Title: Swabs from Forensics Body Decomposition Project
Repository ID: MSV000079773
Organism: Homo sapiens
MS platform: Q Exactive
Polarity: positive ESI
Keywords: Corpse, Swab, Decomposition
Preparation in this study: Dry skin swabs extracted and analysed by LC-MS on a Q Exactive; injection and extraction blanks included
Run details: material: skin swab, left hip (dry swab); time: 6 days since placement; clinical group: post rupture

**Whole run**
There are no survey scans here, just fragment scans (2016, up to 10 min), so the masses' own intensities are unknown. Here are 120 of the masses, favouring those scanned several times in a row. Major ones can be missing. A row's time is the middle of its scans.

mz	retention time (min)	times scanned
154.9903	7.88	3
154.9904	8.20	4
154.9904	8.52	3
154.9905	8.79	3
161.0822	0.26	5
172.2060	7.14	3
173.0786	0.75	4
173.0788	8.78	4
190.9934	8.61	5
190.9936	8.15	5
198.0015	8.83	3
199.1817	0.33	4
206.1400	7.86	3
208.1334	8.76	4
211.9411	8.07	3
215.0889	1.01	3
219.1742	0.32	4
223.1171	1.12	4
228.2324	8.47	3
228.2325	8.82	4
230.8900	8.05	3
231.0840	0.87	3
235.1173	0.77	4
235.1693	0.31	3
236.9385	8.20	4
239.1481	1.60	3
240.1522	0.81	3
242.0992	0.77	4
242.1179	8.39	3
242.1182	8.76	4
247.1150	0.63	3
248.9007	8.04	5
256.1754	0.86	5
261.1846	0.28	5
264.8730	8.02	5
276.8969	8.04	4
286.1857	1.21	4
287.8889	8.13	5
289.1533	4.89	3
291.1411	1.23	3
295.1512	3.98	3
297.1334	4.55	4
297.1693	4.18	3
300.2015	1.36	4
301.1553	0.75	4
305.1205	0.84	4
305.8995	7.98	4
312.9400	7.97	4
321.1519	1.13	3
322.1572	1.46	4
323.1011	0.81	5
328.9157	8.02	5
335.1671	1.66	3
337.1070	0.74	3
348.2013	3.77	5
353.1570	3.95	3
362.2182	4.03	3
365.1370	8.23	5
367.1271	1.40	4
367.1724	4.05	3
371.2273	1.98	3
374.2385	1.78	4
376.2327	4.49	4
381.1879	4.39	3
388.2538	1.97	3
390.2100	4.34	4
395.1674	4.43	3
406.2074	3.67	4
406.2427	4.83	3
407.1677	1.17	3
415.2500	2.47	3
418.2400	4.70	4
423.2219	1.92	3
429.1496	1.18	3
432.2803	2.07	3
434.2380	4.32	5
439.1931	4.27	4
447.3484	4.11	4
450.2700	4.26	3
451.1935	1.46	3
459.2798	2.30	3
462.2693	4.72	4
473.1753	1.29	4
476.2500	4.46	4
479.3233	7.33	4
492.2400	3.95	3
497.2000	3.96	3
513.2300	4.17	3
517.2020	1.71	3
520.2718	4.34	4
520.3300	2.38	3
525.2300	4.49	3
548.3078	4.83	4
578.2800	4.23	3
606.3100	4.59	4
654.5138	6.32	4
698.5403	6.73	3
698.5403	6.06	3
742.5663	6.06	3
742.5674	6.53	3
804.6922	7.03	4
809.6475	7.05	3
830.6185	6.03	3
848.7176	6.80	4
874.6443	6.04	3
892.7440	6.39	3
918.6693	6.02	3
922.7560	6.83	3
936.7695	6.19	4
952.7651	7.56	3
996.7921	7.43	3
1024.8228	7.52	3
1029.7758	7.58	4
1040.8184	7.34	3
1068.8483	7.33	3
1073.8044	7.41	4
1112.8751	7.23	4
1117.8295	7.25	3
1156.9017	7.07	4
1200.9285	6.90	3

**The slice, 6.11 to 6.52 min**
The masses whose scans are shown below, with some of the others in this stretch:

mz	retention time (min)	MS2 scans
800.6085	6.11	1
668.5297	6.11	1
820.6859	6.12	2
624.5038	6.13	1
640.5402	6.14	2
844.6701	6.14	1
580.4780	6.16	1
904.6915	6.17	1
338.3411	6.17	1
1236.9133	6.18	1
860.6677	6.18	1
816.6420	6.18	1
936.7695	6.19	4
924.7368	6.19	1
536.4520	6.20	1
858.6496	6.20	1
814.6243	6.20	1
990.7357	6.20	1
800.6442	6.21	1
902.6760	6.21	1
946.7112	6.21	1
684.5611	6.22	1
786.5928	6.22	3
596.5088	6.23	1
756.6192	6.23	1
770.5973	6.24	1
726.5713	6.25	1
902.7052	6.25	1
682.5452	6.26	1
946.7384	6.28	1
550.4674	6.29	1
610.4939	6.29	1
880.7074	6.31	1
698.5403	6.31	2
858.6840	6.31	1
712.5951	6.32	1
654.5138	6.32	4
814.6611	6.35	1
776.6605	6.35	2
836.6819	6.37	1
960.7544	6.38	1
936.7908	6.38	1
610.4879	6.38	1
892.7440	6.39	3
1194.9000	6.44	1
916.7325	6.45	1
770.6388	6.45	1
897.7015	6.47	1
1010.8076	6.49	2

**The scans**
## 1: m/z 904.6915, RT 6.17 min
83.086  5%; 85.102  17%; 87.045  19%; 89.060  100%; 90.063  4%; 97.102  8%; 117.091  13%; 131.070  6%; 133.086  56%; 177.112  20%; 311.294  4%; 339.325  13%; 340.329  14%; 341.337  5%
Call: Likely formula C46H94O15 ([M+NH4]+, ion C46H98NO15+). Estimated probability 0.87. Likely class: Organooxygen compounds.
Assigned peaks: 83.086 C6H11+; 85.102 C6H13+; 87.045 C4H7O2+; 89.060 C4H9O2+; 97.102 C7H13+; 117.091 C6H13O2+; 131.070 C6H11O3+; 311.294 C20H39O2+; 339.325 C22H43O2+
Ranked candidates for C46H94O15 [M+NH4]+: CCCCCCCCCCCCCCCCCCOCCOCCOCCOCCOCCOCCOCCOCCOCCOCCOCCOCCOCCOCCO (0.48); not listed (0.52)

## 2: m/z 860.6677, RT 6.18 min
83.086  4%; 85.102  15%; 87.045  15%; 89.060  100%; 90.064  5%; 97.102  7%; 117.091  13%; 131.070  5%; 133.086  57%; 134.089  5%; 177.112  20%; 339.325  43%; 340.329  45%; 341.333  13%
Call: [M+NH4]+ of C44H90O14; a weak lead is CCCCCCCCCCCCCCCCCCOCCOCCOCCOCCOCCOCCOCCOCCOCCOCCOCCOCCOCCO or something close to it. Estimated probability 0.56. Likely class: Organooxygen compounds.
Assigned peaks: 83.086 C6H11+; 85.102 C6H13+; 87.045 C4H7O2+; 89.060 C4H9O2+; 97.102 C7H13+; 117.091 C6H13O2+; 131.070 C6H11O3+; 339.325 C22H43O2+

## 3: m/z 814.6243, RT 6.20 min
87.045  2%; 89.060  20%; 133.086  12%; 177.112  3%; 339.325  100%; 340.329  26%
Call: Likely formula C42H84O13 ([M+NH4]+, ion C42H88NO13+). Estimated probability 0.84.
Assigned peaks: 89.060 C4H9O2+; 339.325 C22H43O2+
Ranked candidates for C42H84O13 [M+NH4]+: CCCCCCCCCCCCCCCCCCCC(=O)OCCOCCOCCOCCOCCOCCOCCOCCOCCOCCOCCO (in silico) (0.19); not listed (0.81)

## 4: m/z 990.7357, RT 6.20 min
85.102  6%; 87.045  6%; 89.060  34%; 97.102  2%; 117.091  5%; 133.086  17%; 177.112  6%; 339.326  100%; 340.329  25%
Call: Fragments with one fitting formula: 89.060 C4H9O2+, 87.045 C4H7O2+, 85.102 C6H13+.

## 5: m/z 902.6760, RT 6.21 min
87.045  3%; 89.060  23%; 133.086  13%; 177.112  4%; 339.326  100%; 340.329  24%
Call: [M+NH4]+ of C46H92O15; a weak lead is CCCCCCCCCCCCCCCCCCCC(=O)OCCOCCOCCOCCOCCOCCOCCOCCOCCOCCOCCOCCOCCO or something close to it. Estimated probability 0.68.
Assigned peaks: 89.060 C4H9O2+; 339.326 C22H43O2+

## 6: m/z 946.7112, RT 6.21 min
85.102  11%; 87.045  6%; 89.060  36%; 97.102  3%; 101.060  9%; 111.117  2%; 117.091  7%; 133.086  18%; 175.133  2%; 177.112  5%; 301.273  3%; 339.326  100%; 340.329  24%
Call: Ion formula probably C48H100NO16+. This ion alone may not settle the call. Estimated probability 0.61.
Assigned peaks: 85.102 C6H13+; 87.045 C4H7O2+; 89.060 C4H9O2+; 101.060 C5H9O2+; 117.091 C6H13O2+; 339.326 C22H43O2+

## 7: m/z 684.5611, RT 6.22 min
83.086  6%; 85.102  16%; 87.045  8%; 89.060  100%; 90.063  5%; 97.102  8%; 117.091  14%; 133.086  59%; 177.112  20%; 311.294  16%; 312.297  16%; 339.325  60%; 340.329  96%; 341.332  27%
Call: [M+NH4]+ of C36H74O10; a weak lead is CCCCCCCCCCCCCCCCCCOCCOCCOCCOCCOCCOCCOCCOCCOCCO or something close to it. Estimated probability 0.51. Likely class: Organooxygen compounds.
Assigned peaks: 83.086 C6H11+; 85.102 C6H13+; 87.045 C4H7O2+; 97.102 C7H13+; 117.091 C6H13O2+; 311.294 C20H39O2+; 339.325 C22H43O2+
Ranked candidates for C36H74O10 [M+NH4]+: CCCCCCCCCCCCCCCCCCOCCOCCOCCOCCOCCOCCOCCOCCOCCO (0.26); not listed (0.74)

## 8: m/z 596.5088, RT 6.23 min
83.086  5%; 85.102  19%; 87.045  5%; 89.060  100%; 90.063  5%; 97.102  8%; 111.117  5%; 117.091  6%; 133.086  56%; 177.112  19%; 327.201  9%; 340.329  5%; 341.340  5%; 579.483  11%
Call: [M+NH4]+ of C32H66O8; a weak lead is CCCCCCCCCCCCCCCCCCOCCOCCOCCOCCOCCOCCOCCO or something close to it. Estimated probability 0.65. Likely class: Organooxygen compounds.
Assigned peaks: 83.086 C6H11+; 85.102 C6H13+; 87.045 C4H7O2+; 97.102 C7H13+; 111.117 C8H15+; 117.091 C6H13O2+; 327.201 C14H31O8+; 579.483 C32H67O8+ loss of NH3

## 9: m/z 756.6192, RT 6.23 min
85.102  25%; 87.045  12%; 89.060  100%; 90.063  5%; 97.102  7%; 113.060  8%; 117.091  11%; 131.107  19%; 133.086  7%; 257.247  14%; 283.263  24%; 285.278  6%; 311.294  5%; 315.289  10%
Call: Likely formula C40H82O11 ([M+NH4]+, ion C40H86NO11+). A better scan would help confirm this. Estimated probability 0.77.
Assigned peaks: 85.102 C6H13+; 87.045 C4H7O2+; 97.102 C7H13+; 113.060 C6H9O2+; 117.091 C6H13O2+; 131.107 C7H15O2+; 257.247 C16H33O2+; 283.263 C18H35O2+; 285.278 C18H37O2+; 311.294 C20H39O2+; 315.289 C19H39O3+

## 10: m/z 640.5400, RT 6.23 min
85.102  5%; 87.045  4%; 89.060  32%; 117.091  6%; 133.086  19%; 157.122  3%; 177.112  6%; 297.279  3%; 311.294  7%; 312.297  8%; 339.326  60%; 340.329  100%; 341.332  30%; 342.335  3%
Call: Ion formula probably C34H74NO9+. A better scan would help confirm this.

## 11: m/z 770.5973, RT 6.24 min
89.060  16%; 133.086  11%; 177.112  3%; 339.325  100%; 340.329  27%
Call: Likely formula C40H80O12 ([M+NH4]+, ion C40H84NO12+). Estimated probability 0.85.
Assigned peaks: 89.060 C4H9O2+; 339.325 C22H43O2+
Ranked candidates for C40H80O12 [M+NH4]+: CCCCCCCCCCCCCCCCCCCC(=O)OCCOCCOCCOCCOCCOCCOCCOCCOCCOCCO (in silico) (0.14); CCCCCCCCC=CCCCCCCCCOCCOCCOCCOCCOCCOCCOCCOCCOCCOCCOCCO (in silico) (0.03); not listed (0.83)

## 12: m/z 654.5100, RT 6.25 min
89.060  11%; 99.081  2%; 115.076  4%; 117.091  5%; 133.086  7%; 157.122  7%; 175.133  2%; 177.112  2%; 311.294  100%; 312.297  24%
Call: Likely CCCCCCCCCCCCCCCCCC(=O)OCCOCCOCCOCCOCCOCCOCCOCCO or a close isomer (C34H68O10, [M+NH4]+). Estimated probability 0.73. Likely class: Fatty Acyls.
Assigned peaks: 117.091 C6H13O2+; 157.122 C9H17O2+; 311.294 C20H39O2+

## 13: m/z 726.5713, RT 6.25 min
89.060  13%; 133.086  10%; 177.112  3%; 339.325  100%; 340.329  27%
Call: Likely formula C38H76O11 ([M+NH4]+, ion C38H80NO11+). Estimated probability 0.77.
Assigned peaks: 339.325 C22H43O2+
Ranked candidates for C38H76O11 [M+NH4]+: CCCCCCCCC=CCCCCCCCCOCCOCCOCCOCCOCCOCCOCCOCCOCCOCCO (0.23); CCCCCCCCCCCCCCCCCCCC(=O)OCCOCCOCCOCCOCCOCCOCCOCCOCCO (in silico) (0.11); not listed (0.66)

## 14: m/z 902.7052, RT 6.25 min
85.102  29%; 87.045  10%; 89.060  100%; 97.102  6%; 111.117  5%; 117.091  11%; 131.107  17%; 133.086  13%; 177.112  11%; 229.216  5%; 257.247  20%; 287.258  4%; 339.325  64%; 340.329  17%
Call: Fragments with one fitting formula: 97.102 C7H13+, 89.060 C4H9O2+, 87.045 C4H7O2+, 85.102 C6H13+.

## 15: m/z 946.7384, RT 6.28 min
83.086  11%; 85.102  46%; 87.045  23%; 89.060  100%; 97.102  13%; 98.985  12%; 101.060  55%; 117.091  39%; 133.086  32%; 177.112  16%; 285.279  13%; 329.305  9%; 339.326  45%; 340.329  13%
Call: Fragments with one fitting formula: 97.102 C7H13+, 89.060 C4H9O2+, 87.045 C4H7O2+, 85.102 C6H13+, 83.086 C6H11+.

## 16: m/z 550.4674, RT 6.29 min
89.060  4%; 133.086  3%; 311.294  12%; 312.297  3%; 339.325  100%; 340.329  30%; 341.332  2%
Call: Likely formula C30H60O7 ([M+NH4]+, ion C30H64NO7+). Some main peaks are unassigned, so the spectrum may be mixed.

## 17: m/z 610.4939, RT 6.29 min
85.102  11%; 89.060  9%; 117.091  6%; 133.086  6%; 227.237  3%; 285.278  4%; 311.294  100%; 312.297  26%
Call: Ion formula probably C32H68NO9+. A better scan would help confirm this. Estimated probability 0.66.
Assigned peaks: 85.102 C6H13+; 117.091 C6H13O2+; 285.278 C18H37O2+; 311.294 C20H39O2+
Ranked candidates for C32H64O9 [M+NH4]+: CCCCCCCCCCCCCCCCCC(=O)OCCOCCOCCOCCOCCOCCOCCO (0.42); not listed (0.58)

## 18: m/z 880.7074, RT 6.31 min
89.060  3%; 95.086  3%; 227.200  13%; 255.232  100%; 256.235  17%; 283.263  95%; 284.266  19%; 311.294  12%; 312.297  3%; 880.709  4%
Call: [M+NH4]+ of C48H94O12; a weak lead is CCCCCCCCCCCCCCCCCC(=O)OCCOCCOCCOCCOCCOCCOCCOCCOCCOC(=O)CCCCCCCCCCC or something close to it. Estimated probability 0.52.
Assigned peaks: 227.200 C14H27O2+; 255.232 C16H31O2+; 283.263 C18H35O2+; 311.294 C20H39O2+; 880.709 C48H98NO12+ precursor

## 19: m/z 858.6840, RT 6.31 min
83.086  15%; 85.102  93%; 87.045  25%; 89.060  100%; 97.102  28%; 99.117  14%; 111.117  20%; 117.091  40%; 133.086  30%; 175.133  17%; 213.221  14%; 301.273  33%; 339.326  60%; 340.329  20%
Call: Likely formula C45H92O13 ([M+NH4]+, ion C45H96NO13+). Estimated probability 0.83. Likely class: Organooxygen compounds.
Assigned peaks: 83.086 C6H11+; 85.102 C6H13+; 87.045 C4H7O2+; 97.102 C7H13+; 99.117 C7H15+; 111.117 C8H15+; 117.091 C6H13O2+; 175.133 C9H19O3+; 213.221 C14H29O+; 301.273 C18H37O3+; 339.326 C22H43O2+

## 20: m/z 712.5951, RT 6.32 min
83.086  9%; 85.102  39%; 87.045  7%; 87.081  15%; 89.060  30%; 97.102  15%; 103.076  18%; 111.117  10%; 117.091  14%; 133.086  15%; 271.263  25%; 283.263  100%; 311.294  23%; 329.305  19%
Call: Ion formula probably C38H82NO10+. A better scan would help confirm this. Estimated probability 0.72.
Assigned peaks: 83.086 C6H11+; 85.102 C6H13+; 87.045 C4H7O2+; 87.081 C5H11O+; 97.102 C7H13+; 103.076 C5H11O2+; 111.117 C8H15+; 117.091 C6H13O2+; 271.263 C17H35O2+; 283.263 C18H35O2+; 311.294 C20H39O2+; 329.305 C20H41O3+

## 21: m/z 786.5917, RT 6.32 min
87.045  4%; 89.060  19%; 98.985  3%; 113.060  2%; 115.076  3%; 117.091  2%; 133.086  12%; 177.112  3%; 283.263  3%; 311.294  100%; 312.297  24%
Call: [M+NH4]+ of C40H80O13; a weak lead is CCCCCCCCCCCCCCCCCC(=O)OCCOCCOCCOCCOCCOCCOCCOCCOCCOCCOCCO or something close to it. Estimated probability 0.68. Likely class: Fatty Acyls.
Assigned peaks: 89.060 C4H9O2+; 311.294 C20H39O2+

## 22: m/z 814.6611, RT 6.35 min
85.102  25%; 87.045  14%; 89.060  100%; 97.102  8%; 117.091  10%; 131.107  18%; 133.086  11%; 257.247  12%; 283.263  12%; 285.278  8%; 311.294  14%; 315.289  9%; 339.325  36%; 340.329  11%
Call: [M+NH4]+ of C43H88O12; a weak lead is CCCCCCCCCCCCCCCCCCOCCOCCOCCCCCOCCOCCOCCOCCOCCOCCOCCOCCO or something close to it. Estimated probability 0.51.
Assigned peaks: 85.102 C6H13+; 87.045 C4H7O2+; 97.102 C7H13+; 117.091 C6H13O2+; 131.107 C7H15O2+; 257.247 C16H33O2+; 283.263 C18H35O2+; 285.278 C18H37O2+; 311.294 C20H39O2+; 315.289 C19H39O3+; 339.325 C22H43O2+

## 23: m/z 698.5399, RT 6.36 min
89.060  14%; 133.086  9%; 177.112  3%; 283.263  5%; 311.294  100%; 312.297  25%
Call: Likely CCCCCCCCCCCCCCCCCC(=O)OCCOCCOCCOCCOCCOCCOCCOCCOCCO or a close isomer (C36H72O11, [M+NH4]+). Estimated probability 0.74. Likely class: Fatty Acyls.
Assigned peaks: 89.060 C4H9O2+; 283.263 C18H35O2+; 311.294 C20H39O2+

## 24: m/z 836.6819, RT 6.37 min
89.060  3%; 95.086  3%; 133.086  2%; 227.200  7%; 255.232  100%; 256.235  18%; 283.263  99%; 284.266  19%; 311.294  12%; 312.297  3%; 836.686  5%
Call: [M+NH4]+ of C46H90O11; a weak lead is CCCCCCCCCCCCCCCCCC(=O)OCCOCCOCCOCCOCCOCCOCCOCCOC(=O)CCCCCCCCCCC or something close to it. Estimated probability 0.50.
Assigned peaks: 227.200 C14H27O2+; 255.232 C16H31O2+; 283.263 C18H35O2+; 311.294 C20H39O2+; 836.686 C46H94NO11+ precursor

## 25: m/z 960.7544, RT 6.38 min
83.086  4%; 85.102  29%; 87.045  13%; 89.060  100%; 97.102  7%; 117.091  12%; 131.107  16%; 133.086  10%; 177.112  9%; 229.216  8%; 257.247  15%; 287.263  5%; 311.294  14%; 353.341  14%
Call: Likely formula C50H102O15 ([M+NH4]+, ion C50H106NO15+). Estimated probability 0.78. Likely class: Organooxygen compounds.
Assigned peaks: 83.086 C6H11+; 85.102 C6H13+; 87.045 C4H7O2+; 89.060 C4H9O2+; 97.102 C7H13+; 117.091 C6H13O2+; 131.107 C7H15O2+; 229.216 C14H29O2+; 257.247 C16H33O2+; 311.294 C20H39O2+; 353.341 C23H45O2+
Ranked candidates for C50H102O15 [M+NH4]+: CCCCCCCCCCCCOCCOCCOCCOCCOCCOCCOCCOCCOCCOCCOCCOCCOCCOCCOCCCCCCCCCC (in silico) (0.09); CCCCCCCCCCCOCCOCCOCCOCCOCCOCCOCCOCCOCCOCCOCCOCCOCCOCCOCCCCCCCCCCC (0.03); not listed (0.88)

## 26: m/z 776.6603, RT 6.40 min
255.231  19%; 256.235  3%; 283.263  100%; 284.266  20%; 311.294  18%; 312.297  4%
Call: Ion formula probably C44H90NO9+. Estimated probability 0.66.
Assigned peaks: 255.231 C16H31O2+; 283.263 C18H35O2+; 311.294 C20H39O2+
Ranked candidates for C44H86O9 [M+NH4]+: CCCCCCCCCCCCCCCC(=O)OCCOCCOCCOCCOCCOCCOC(=O)CCCCCCCCCCCCCCC (0.45); not listed (0.55)

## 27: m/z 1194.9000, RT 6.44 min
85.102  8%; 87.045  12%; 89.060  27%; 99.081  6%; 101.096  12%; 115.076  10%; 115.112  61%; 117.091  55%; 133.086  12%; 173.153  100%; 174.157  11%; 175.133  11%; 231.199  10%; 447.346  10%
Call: Fragments with one fitting formula: 89.060 C4H9O2+, 87.045 C4H7O2+, 85.102 C6H13+.

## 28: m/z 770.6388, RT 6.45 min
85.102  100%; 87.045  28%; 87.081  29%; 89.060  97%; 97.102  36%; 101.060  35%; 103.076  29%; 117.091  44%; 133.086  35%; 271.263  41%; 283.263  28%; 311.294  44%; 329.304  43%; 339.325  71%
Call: Ion formula probably C41H88NO11+. Estimated probability 0.57.
Assigned peaks: 85.102 C6H13+; 87.045 C4H7O2+; 87.081 C5H11O+; 97.102 C7H13+; 101.060 C5H9O2+; 103.076 C5H11O2+; 117.091 C6H13O2+; 271.263 C17H35O2+; 283.263 C18H35O2+; 311.294 C20H39O2+; 329.304 C20H41O3+; 339.325 C22H43O2+

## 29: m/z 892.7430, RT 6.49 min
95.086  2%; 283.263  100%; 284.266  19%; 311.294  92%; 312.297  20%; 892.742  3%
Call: Likely CCCCCCCCCCCCCCCCCC(=O)OCCOCCOCCOCCOCCOCCOCCOCCOC(=O)CCCCCCCCCCCCCCC or a close isomer (C50H98O11, [M+NH4]+). Estimated probability 0.75. Likely class: Glycerolipids.
Assigned peaks: 283.263 C18H35O2+; 311.294 C20H39O2+; 892.742 C50H102NO11+ precursor

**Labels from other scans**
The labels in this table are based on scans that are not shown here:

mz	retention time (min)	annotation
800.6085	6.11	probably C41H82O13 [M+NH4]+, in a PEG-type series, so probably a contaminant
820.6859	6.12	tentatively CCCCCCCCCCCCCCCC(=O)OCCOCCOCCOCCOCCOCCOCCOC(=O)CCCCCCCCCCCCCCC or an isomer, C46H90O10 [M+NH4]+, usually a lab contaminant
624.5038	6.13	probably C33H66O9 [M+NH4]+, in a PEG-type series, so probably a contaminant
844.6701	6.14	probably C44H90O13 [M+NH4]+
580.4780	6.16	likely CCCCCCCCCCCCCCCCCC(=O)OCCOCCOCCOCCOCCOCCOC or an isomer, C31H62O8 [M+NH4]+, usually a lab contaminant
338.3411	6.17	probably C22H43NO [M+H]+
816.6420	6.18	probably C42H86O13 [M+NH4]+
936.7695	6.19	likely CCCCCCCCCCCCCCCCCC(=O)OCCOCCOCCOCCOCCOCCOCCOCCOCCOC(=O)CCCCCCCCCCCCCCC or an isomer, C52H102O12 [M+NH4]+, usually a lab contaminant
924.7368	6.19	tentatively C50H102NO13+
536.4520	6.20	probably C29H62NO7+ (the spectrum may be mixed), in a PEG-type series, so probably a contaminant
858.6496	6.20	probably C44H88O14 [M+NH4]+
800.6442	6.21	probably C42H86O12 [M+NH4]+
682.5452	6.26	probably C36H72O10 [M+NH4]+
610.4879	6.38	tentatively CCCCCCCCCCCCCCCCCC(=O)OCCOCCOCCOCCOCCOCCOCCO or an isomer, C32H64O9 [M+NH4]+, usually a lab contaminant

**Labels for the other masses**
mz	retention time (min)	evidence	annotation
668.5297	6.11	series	probably an ethoxylated polymer, one of a series 44.026 Da apart in neutral mass
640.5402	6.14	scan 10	tentatively C34H74NO9+
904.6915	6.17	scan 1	probably C46H94O15 [M+NH4]+
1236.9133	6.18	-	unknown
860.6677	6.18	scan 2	tentatively CCCCCCCCCCCCCCCCCCOCCOCCOCCOCCOCCOCCOCCOCCOCCOCCOCCOCCOCCO or an isomer, C44H90O14 [M+NH4]+, usually a lab contaminant
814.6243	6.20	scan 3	probably C42H84O13 [M+NH4]+
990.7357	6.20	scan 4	unknown
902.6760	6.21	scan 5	tentatively CCCCCCCCCCCCCCCCCCCC(=O)OCCOCCOCCOCCOCCOCCOCCOCCOCCOCCOCCOCCOCCO or an isomer, C46H92O15 [M+NH4]+, usually a lab contaminant
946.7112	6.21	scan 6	tentatively C48H100NO16+
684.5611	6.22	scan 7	tentatively CCCCCCCCCCCCCCCCCCOCCOCCOCCOCCOCCOCCOCCOCCOCCO or an isomer, C36H74O10 [M+NH4]+, usually a lab contaminant
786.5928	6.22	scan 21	tentatively CCCCCCCCCCCCCCCCCC(=O)OCCOCCOCCOCCOCCOCCOCCOCCOCCOCCOCCO or an isomer, C40H80O13 [M+NH4]+, usually a lab contaminant
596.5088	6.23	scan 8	tentatively CCCCCCCCCCCCCCCCCCOCCOCCOCCOCCOCCOCCOCCO or an isomer, C32H66O8 [M+NH4]+, usually a lab contaminant
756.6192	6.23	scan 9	probably C40H82O11 [M+NH4]+
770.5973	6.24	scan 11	probably C40H80O12 [M+NH4]+
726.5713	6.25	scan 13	probably C38H76O11 [M+NH4]+
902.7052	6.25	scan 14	unknown
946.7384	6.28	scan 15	unknown
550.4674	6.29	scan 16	probably C30H60O7 [M+NH4]+ (the spectrum may be mixed)
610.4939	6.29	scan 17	tentatively C32H68NO9+
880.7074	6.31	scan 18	tentatively CCCCCCCCCCCCCCCCCC(=O)OCCOCCOCCOCCOCCOCCOCCOCCOCCOC(=O)CCCCCCCCCCC or an isomer, C48H94O12 [M+NH4]+, usually a lab contaminant
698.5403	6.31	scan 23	likely CCCCCCCCCCCCCCCCCC(=O)OCCOCCOCCOCCOCCOCCOCCOCCOCCO or an isomer, C36H72O11 [M+NH4]+, usually a lab contaminant
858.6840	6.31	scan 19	probably C45H92O13 [M+NH4]+
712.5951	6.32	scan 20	tentatively C38H82NO10+
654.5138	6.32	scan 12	likely CCCCCCCCCCCCCCCCCC(=O)OCCOCCOCCOCCOCCOCCOCCOCCO or an isomer, C34H68O10 [M+NH4]+, usually a lab contaminant
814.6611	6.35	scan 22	tentatively CCCCCCCCCCCCCCCCCCOCCOCCOCCCCCOCCOCCOCCOCCOCCOCCOCCOCCO or an isomer, C43H88O12 [M+NH4]+, usually a lab contaminant
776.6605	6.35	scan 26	tentatively C44H90NO9+
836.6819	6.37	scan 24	tentatively CCCCCCCCCCCCCCCCCC(=O)OCCOCCOCCOCCOCCOCCOCCOCCOC(=O)CCCCCCCCCCC or an isomer, C46H90O11 [M+NH4]+, usually a lab contaminant
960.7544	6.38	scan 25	probably C50H102O15 [M+NH4]+
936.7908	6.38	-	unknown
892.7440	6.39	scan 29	likely CCCCCCCCCCCCCCCCCC(=O)OCCOCCOCCOCCOCCOCCOCCOCCOC(=O)CCCCCCCCCCCCCCC or an isomer, C50H98O11 [M+NH4]+, usually a lab contaminant
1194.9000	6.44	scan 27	unknown
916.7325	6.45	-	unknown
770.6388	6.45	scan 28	tentatively C41H88NO11+
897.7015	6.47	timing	probably [M+Na]+ of the molecule that gives 892.7440 (C50H98O11), usually a lab contaminant
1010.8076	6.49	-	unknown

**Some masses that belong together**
- At 6.39 min, 2 masses probably come from one molecule, likely CCCCCCCCCCCCCCCCCC(=O)OCCOCCOCCOCCOCCOCCOCCOCCOC(=O)CCCCCCCCCCCCCCC or an isomer (C50H98O11), usually a lab contaminant: 892.7440 [M+NH4]+ and 897.7015 [M+Na]+.